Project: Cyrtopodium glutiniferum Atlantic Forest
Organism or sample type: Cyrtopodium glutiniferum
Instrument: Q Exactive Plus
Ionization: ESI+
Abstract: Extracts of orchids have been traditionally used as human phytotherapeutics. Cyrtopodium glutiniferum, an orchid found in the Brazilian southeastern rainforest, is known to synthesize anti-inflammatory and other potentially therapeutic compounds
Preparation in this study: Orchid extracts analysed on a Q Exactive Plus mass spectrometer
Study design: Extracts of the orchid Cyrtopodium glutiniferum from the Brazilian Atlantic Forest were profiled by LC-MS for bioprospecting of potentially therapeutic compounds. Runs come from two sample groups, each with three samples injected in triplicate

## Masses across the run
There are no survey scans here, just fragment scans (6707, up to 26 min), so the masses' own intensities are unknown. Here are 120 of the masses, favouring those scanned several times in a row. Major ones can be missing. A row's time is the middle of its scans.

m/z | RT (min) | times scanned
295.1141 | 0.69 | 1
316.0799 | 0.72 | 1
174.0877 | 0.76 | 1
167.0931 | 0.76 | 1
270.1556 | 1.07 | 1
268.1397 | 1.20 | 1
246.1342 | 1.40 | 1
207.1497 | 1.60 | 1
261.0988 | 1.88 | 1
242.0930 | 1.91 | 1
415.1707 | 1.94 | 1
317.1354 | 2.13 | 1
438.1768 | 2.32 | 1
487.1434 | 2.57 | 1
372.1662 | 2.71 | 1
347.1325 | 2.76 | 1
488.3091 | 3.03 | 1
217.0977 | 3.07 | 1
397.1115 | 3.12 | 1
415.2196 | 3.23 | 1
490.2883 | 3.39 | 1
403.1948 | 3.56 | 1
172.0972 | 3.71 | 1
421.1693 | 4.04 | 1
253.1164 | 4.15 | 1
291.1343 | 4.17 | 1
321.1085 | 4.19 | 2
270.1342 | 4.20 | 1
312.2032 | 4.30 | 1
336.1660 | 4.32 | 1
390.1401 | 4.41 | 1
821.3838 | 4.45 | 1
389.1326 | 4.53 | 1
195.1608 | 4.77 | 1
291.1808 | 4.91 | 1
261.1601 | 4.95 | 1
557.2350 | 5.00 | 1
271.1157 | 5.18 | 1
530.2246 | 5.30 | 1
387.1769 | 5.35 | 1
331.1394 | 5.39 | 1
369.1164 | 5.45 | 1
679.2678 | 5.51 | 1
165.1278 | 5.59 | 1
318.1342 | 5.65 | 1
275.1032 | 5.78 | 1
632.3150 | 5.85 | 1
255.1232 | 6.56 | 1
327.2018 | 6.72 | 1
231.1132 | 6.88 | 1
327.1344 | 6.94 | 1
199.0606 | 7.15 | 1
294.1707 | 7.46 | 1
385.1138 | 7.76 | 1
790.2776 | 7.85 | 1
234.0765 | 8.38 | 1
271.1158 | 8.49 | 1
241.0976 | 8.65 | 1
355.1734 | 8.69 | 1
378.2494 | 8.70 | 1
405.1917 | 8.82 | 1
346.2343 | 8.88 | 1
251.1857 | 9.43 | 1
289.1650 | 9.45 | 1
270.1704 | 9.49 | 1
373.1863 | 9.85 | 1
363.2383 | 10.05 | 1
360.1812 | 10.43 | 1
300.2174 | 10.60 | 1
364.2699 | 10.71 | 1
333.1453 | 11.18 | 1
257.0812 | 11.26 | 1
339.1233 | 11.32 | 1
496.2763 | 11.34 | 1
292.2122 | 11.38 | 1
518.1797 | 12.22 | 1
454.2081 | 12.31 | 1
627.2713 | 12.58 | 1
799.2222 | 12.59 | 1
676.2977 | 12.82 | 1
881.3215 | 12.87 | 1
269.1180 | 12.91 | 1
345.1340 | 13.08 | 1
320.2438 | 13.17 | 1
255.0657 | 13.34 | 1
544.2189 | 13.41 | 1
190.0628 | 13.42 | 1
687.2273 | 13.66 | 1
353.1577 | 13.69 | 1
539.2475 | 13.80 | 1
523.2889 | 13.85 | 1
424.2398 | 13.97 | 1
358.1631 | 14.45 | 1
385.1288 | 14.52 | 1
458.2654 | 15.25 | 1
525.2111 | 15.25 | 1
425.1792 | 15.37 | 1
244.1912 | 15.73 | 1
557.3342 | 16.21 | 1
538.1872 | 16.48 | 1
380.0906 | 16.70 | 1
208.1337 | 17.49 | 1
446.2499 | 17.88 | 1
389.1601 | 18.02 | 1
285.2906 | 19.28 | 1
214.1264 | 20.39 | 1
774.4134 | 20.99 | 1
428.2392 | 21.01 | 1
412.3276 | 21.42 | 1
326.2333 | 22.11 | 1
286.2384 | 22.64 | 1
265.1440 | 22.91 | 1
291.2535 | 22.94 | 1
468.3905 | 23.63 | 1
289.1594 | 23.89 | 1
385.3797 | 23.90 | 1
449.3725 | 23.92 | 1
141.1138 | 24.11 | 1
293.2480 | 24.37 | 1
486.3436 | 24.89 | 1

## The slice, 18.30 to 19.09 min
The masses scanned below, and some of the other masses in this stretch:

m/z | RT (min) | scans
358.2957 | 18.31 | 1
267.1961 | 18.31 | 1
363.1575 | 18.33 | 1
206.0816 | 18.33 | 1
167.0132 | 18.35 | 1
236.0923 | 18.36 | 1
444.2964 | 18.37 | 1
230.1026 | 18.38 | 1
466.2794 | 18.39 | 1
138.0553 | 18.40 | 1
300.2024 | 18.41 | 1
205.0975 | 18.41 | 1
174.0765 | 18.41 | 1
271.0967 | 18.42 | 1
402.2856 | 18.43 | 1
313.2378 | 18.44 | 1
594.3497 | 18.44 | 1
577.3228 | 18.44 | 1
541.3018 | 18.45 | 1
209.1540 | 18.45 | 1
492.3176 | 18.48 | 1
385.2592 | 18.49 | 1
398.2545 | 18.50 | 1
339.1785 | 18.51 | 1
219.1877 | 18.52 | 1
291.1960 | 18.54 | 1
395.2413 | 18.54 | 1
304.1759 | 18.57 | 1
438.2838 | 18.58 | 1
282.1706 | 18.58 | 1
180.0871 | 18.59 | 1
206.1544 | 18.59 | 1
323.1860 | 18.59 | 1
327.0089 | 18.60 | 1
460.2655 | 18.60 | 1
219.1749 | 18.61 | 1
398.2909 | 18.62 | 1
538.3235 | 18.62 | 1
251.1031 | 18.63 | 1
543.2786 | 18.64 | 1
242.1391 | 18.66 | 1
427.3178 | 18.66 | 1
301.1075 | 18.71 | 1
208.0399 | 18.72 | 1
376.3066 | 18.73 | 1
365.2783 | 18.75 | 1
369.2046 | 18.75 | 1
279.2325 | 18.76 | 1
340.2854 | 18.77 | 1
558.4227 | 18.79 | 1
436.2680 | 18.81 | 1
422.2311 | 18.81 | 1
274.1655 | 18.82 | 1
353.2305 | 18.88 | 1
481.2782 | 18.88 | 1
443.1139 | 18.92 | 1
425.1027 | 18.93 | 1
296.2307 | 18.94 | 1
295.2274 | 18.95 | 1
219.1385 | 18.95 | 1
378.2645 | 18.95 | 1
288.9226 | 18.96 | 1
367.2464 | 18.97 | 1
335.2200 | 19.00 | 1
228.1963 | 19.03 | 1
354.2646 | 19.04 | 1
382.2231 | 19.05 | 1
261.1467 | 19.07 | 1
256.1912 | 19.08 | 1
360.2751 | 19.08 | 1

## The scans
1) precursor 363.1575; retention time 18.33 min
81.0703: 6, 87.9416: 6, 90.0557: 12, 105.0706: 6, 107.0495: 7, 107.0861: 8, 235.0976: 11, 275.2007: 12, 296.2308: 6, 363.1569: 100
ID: Ion formula probably C18H28KO5+. This ion alone may not settle the call.

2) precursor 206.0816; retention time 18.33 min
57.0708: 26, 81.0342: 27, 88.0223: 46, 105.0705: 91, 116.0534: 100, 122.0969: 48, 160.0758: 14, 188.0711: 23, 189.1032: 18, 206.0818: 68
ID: Precursor loses H2O to 188.0711, CH2O2 to 160.0758. Assigned product ions: 122.0969 C8H12N+, 105.0705 C8H9+, 81.0342 C5H5O+. Composition C11H12NO3+; not identified further.

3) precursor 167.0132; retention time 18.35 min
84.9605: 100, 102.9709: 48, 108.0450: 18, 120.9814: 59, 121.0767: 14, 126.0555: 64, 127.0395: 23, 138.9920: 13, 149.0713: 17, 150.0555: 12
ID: Probably not a sample metabolite as such: calcium adduct ion, CaC5H7N2O2+.

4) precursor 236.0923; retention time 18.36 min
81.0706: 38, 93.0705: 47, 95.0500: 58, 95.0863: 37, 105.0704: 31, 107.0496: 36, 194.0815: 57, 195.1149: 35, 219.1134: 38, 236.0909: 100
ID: Precursor loses C2H2O to 194.0815, C5H7NO3 to 107.0496. Low-mass fragments fit 107.0496 C7H7O+, 95.0863 C7H11+, 95.0500 C6H7O+, 93.0705 C7H9+, 81.0706 C6H9+.

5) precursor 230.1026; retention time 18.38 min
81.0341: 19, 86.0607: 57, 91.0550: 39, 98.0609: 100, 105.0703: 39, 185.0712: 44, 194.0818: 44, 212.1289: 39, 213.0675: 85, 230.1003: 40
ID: Precursor loses 2 H2O to 194.0818, C5H8O4 to 98.0609. Fragment formulas: 98.0609 C5H8NO+, 86.0607 C4H8NO+. Ion formula probably C10H16NO5+.

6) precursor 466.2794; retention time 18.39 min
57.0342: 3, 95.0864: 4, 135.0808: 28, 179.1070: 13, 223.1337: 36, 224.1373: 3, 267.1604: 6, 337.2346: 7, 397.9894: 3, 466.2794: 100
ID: Low-mass fragments fit 135.0808 C9H11O+, 95.0864 C7H11+, 57.0342 C3H5O+.

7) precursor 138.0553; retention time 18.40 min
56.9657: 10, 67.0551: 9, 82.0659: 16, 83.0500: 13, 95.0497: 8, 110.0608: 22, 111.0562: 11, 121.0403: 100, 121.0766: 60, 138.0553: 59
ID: Precursor loses CO to 110.0608. Peaks explained: 110.0608 C6H8NO+, 83.0500 C5H7O+, 82.0659 C5H8N+. Ion formula probably C7H8NO2+. Some main peaks are unassigned, so the spectrum may be mixed.

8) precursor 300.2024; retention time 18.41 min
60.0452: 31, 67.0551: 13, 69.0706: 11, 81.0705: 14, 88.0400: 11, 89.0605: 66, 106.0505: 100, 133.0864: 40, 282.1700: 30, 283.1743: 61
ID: Composition C12H30NO7+; not identified further. This scan alone may not settle the call.

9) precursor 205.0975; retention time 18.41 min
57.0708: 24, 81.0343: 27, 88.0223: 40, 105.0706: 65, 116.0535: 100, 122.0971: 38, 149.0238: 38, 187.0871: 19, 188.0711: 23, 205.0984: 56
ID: Precursor loses NH3 to 188.0711, H2O to 187.0871. Ion formula probably C11H13N2O2+.

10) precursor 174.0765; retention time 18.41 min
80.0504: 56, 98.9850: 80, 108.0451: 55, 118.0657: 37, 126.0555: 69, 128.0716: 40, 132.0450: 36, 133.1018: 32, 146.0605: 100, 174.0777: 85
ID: Precursor loses CH2O2 to 128.0716. Assigned product ions: 126.0555 C6H8NO2+, 108.0451 C6H6NO+, 80.0504 C5H6N+. Ion formula probably C7H12NO4+.

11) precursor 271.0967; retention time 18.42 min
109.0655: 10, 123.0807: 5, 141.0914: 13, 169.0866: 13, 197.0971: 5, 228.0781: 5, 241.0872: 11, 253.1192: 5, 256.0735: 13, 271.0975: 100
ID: Precursor loses CH2O to 241.0872, C2H2O3 to 197.0971. Fragments: 241.0872 C15H13O3+, 197.0971 C14H13O+, 123.0807 C8H11O+, 109.0655 C7H9O+. C16H15O4+; most likely C16H14O4 as [M+H]+. No structure assigned.

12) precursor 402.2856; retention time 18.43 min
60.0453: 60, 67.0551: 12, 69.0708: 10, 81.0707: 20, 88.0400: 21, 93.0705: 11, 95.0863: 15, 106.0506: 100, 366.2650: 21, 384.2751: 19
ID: Precursor loses 2 H2O to 366.2650. Assigned product ions: 366.2650 C21H36NO4+, 106.0506 C3H8NO3+, 95.0863 C7H11+, 88.0400 C3H6NO2+, 81.0707 C6H9+, 60.0453 C2H6NO+. C21H40NO6+; most likely C21H39NO6 as [M+H]+. No structure assigned.

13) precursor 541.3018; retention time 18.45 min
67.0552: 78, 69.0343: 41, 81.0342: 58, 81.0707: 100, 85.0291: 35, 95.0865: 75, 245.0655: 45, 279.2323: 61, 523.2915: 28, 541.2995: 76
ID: Low-mass fragments fit 95.0865 C7H11+, 85.0291 C4H5O2+, 81.0707 C6H9+, 81.0342 C5H5O+, 69.0343 C4H5O+.

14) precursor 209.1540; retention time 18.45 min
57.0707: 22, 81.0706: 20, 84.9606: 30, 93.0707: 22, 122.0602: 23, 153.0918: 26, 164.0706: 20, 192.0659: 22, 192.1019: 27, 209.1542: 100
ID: Precursor loses C4H8 to 153.0918. Assigned ions: 153.0918 C9H13O2+, 93.0707 C7H9+, 81.0706 C6H9+, 57.0707 C4H9+. Ion formula probably C13H21O2+.

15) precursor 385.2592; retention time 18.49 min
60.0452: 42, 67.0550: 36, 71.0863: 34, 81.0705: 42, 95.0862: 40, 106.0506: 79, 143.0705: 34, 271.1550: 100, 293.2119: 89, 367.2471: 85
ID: Peaks explained: 293.2119 C18H29O3+, 271.1550 C14H23O5+, 95.0862 C7H11+, 81.0705 C6H9+. C21H37O6+; most likely C21H36O6 as [M+H]+. No structure assigned.

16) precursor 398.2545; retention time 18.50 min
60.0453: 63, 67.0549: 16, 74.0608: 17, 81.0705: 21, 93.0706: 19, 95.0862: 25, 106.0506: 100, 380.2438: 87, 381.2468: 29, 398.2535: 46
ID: Fragments: 106.0506 C3H8NO3+, 60.0453 C2H6NO+. C21H36NO6+; most likely C21H35NO6 as [M+H]+. No structure assigned.

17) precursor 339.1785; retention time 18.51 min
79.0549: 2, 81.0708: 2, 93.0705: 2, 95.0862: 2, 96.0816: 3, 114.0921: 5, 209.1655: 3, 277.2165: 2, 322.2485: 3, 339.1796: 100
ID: Composition C16H28NaO6+; not identified further. This ion alone may not settle the call.

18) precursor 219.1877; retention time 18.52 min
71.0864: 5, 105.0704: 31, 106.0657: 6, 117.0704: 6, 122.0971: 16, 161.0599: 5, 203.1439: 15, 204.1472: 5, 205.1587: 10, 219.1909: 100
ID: Low-mass fragments fit 122.0971 C8H12N+, 117.0704 C9H9+, 106.0657 C7H8N+, 105.0704 C8H9+, 71.0864 C5H11+.

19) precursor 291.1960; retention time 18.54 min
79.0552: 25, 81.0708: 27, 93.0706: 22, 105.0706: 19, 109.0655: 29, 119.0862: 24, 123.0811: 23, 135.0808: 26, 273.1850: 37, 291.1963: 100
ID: Fragments: 109.0655 C7H9O+, 81.0708 C6H9+. Composition C18H27O3+; not identified further.

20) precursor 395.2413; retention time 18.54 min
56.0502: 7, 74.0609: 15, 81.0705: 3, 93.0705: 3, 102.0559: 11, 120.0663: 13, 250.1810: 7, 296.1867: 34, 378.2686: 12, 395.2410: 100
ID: Low-mass fragments fit 120.0663 C4H10NO3+, 102.0559 C4H8NO2+, 93.0705 C7H9+, 74.0609 C3H8NO+, 56.0502 C3H6N+.

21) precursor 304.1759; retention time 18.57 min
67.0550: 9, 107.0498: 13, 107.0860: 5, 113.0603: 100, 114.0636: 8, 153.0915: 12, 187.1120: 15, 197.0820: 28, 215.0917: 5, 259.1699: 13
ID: Fragment formulas: 187.1120 C13H15O+, 153.0915 C9H13O2+, 113.0603 C6H9O2+, 107.0498 C7H7O+. [M+NH4]+ of C14H22O6; a weak lead is C=C(C)C(=O)OCCOCCOCCOC(=O)C(=C)C or something close to it.
Structure candidates for C14H22O6 [M+NH4]+, most likely first: C=C(C)C(=O)OCCOCCOCCOC(=O)C(=C)C: 0.29 | other: 0.71

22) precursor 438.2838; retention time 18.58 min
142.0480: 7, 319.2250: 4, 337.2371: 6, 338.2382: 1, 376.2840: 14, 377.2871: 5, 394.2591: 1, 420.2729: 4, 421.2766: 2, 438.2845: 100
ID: Fragment formulas: 376.2840 C21H39NNaO3+, 142.0480 C4H9NNaO3+. C22H41NNaO6+; most likely C22H41NO6 as [M+Na]+. No structure assigned.
Structure candidates for C22H41NO6 [M+Na]+, most likely first: CC(O)C(NC(=O)CCCCCCCC1OC1CCCCCCCCO)C(=O)O (in silico): 0.07 | CC(O)C(NC(=O)CCCCCCCCCCCCCCCCC(=O)O)C(=O)O (in silico): 0.06 | other: 0.87

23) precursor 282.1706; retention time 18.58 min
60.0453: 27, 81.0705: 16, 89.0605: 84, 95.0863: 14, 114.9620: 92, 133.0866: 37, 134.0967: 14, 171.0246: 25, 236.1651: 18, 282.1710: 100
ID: Precursor loses CH2O2 to 236.1651. Assigned ions: 236.1651 C14H22NO2+, 134.0967 C9H12N+, 81.0705 C6H9+, 60.0453 C2H6NO+. Composition C15H24NO4+; not identified further.

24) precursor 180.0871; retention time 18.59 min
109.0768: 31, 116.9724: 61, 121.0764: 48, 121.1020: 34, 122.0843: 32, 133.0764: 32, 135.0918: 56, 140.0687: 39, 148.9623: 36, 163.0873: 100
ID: C6H14NO5+; most likely C6H13NO5 as [M+H]+. No structure assigned. Some main peaks are unassigned, so the spectrum may be mixed.

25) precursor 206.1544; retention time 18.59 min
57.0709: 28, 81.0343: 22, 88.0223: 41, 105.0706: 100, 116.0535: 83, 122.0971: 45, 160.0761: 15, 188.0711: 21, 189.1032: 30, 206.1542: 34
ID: Assigned product ions: 122.0971 C8H12N+, 105.0706 C8H9+, 57.0709 C4H9+. C13H20NO+; most likely C13H19NO as [M+H]+. No structure assigned.

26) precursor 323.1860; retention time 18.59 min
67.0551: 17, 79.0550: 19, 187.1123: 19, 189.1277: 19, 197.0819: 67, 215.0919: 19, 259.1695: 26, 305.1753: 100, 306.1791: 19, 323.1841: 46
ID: Precursor loses H2O to 305.1753. Assigned product ions: 197.0819 C10H13O4+, 79.0550 C6H7+. Composition C18H27O5+; not identified further.

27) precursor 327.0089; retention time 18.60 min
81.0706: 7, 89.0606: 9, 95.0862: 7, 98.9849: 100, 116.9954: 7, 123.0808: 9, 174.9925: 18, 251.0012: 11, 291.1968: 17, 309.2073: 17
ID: C9H19Cl3O4P+; most likely C9H18Cl3O4P as [M+H]+. No structure assigned.

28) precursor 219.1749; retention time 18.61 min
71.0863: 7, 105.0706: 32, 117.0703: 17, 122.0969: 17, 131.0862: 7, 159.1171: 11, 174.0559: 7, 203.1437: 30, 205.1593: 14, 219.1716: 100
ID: Low-mass fragments fit 131.0862 C10H11+, 117.0703 C9H9+, 105.0706 C8H9+, 71.0863 C5H11+.

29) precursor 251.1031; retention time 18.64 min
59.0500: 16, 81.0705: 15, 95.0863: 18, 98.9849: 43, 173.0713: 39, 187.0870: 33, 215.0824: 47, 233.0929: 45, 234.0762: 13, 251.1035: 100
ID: Precursor loses NH3 to 234.0762, H2O to 233.0929, 2 H2O to 215.0824, CH2O2 + H2O to 187.0870. Fragments: 233.0929 C12H13N2O3+, 215.0824 C12H11N2O2+. Ion formula probably C12H15N2O4+.
Structure candidates for C12H14N2O4 [M+H]+, most likely first: 2-(furan-2-yl)-5-(2S,3S,4-trihydroxybutyl)pyrazine, OCC(O)C(O)Cc1cnc(-c2ccco2)cn1: 0.10 | 2-(furan-2-yl)-6-(2S,3S,4-trihydroxybutyl)pyrazine, OCC(O)C(O)Cc1cncc(-c2ccco2)n1: 0.10 | other: 0.80

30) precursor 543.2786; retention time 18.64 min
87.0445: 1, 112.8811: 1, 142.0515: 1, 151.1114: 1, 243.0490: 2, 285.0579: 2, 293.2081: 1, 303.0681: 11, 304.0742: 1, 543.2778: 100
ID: Composition C25H44NaO11+; not identified further. This ion alone may not settle the call.

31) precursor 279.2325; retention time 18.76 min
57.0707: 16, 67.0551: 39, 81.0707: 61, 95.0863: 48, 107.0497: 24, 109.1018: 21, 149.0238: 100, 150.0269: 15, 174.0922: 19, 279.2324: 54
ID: Assigned ions: 107.0497 C7H7O+, 95.0863 C7H11+, 81.0707 C6H9+, 67.0551 C5H7+. Composition C18H31O2+; not identified further. Likely class: Fatty Acyls.

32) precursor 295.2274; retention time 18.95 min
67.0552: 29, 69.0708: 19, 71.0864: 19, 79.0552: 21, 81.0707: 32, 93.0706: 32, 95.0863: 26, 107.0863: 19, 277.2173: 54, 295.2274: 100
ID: Precursor loses H2O to 277.2173. Peaks explained: 277.2173 C18H29O2+, 93.0706 C7H9+. C18H31O3+; most likely C18H30O3 as [M+H]+. No structure assigned. Likely class: Fatty Acyls.

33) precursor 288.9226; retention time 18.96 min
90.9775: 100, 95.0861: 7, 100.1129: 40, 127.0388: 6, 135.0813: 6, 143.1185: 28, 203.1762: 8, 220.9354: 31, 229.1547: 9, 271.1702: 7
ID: Unknown.

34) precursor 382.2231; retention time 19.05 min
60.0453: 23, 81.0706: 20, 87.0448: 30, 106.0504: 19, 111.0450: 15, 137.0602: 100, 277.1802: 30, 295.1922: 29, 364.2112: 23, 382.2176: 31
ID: Fragment formulas: 295.1922 C17H27O4+, 137.0602 C8H9O2+, 87.0448 C4H7O2+. Composition C20H32NO6+; not identified further.

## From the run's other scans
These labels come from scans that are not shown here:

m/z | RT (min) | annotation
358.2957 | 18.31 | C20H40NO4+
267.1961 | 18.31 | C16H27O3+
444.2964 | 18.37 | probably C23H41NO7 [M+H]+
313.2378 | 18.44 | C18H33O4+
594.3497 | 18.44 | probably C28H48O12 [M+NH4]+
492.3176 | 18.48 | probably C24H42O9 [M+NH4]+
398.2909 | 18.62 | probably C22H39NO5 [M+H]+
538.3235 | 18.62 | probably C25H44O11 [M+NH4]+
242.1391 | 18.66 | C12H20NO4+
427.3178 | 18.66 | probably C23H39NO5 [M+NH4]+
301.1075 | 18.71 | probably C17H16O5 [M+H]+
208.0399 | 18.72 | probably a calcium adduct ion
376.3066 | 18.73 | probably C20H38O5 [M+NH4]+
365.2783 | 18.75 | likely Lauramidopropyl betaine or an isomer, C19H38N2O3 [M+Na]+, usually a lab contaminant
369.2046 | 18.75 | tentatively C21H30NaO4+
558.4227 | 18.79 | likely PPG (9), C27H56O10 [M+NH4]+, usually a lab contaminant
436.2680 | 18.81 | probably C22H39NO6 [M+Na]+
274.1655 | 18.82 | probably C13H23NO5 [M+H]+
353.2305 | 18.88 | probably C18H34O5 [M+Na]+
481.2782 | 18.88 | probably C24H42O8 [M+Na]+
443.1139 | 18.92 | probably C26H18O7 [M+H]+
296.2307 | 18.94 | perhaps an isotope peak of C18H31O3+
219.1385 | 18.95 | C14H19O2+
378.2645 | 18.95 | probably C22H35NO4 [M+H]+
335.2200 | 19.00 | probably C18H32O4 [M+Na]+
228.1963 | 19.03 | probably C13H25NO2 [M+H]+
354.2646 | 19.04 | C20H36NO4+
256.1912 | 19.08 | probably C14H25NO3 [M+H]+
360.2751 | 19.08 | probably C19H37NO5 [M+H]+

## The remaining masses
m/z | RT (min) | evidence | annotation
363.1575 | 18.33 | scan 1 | tentatively C18H28KO5+
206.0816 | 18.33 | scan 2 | C11H12NO3+
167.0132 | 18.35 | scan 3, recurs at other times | probably a calcium adduct ion (perhaps background, or a peak's tail)
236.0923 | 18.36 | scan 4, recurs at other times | unknown (perhaps background, or a peak's tail)
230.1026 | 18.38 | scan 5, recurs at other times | tentatively C10H16NO5+ (perhaps background, or a peak's tail)
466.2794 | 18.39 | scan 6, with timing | probably [M+Na]+ of the molecule that gives 444.2964 (C23H41NO7)
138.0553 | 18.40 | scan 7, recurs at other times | tentatively C7H8NO2+ (the spectrum may be mixed) (perhaps background, or a peak's tail)
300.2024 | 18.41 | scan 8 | probably C12H30NO7+
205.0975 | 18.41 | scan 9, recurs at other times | tentatively C11H13N2O2+ (perhaps background, or a peak's tail)
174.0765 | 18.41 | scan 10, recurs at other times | tentatively C7H12NO4+ (perhaps background, or a peak's tail)
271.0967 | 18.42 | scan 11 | probably C16H14O4 [M+H]+
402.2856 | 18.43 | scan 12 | probably C21H39NO6 [M+H]+
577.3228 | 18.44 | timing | probably [M+H]+ of the molecule that gives 594.3497 (C28H48O12)
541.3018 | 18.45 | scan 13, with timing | probably [M+H-2H2O]+ of the molecule that gives 594.3497 (C28H48O12)
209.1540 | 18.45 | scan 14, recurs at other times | tentatively C13H21O2+ (perhaps background, or a peak's tail)
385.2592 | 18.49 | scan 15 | probably C21H36O6 [M+H]+
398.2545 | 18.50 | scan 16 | probably C21H35NO6 [M+H]+
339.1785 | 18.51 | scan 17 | probably C16H28NaO6+
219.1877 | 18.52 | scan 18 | unknown
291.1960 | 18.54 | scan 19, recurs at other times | C18H27O3+ (perhaps background, or a peak's tail)
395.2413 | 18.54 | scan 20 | unknown
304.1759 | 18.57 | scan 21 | tentatively C=C(C)C(=O)OCCOCCOCCOC(=O)C(=C)C or an isomer, C14H22O6 [M+NH4]+, usually a lab contaminant
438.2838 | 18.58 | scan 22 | probably C22H41NO6 [M+Na]+
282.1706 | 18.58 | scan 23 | C15H24NO4+
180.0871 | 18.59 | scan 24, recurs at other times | probably C6H13NO5 [M+H]+ (the spectrum may be mixed) (perhaps background, or a peak's tail)
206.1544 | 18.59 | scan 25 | probably C13H19NO [M+H]+
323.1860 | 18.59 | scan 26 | C18H27O5+
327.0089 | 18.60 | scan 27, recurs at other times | probably C9H18Cl3O4P [M+H]+ (perhaps background, or a peak's tail)
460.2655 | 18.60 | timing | probably [M+2Na-H]+ of the molecule that gives 438.2838 (C22H41NO6)
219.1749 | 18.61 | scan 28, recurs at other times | unknown (perhaps background, or a peak's tail)
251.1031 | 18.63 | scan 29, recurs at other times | tentatively C12H15N2O4+ (perhaps background, or a peak's tail)
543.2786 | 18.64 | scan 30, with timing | probably [M+Na]+ of the molecule that gives 538.3235 (C25H44O11)
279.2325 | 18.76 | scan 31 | C18H31O2+
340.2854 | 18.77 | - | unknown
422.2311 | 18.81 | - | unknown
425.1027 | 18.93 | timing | probably [M+H-H2O]+ of the molecule that gives 443.1139 (C26H18O7)
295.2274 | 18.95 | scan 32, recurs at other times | probably C18H30O3 [M+H]+ (perhaps background, or a peak's tail)
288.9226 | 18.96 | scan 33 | unknown
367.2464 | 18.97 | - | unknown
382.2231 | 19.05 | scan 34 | C20H32NO6+
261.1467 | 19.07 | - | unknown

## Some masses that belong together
- At 18.37 min, 2 masses probably come from one molecule, C23H41NO7: 444.2964 [M+H]+ and 466.2794 [M+Na]+.
- At 18.44 min, 3 masses probably come from one molecule, C28H48O12: 594.3497 [M+NH4]+, 577.3228 [M+H]+ and 541.3018 [M+H-2H2O]+.
- At 18.58 min, 2 masses probably come from one molecule, C22H41NO6: 438.2838 [M+Na]+ and 460.2655 [M+2Na-H]+.
- At 18.62 min, 2 masses probably come from one molecule, C25H44O11: 538.3235 [M+NH4]+ and 543.2786 [M+Na]+.
- At 18.92 min, 2 masses probably come from one molecule, C26H18O7: 443.1139 [M+H]+ and 425.1027 [M+H-H2O]+.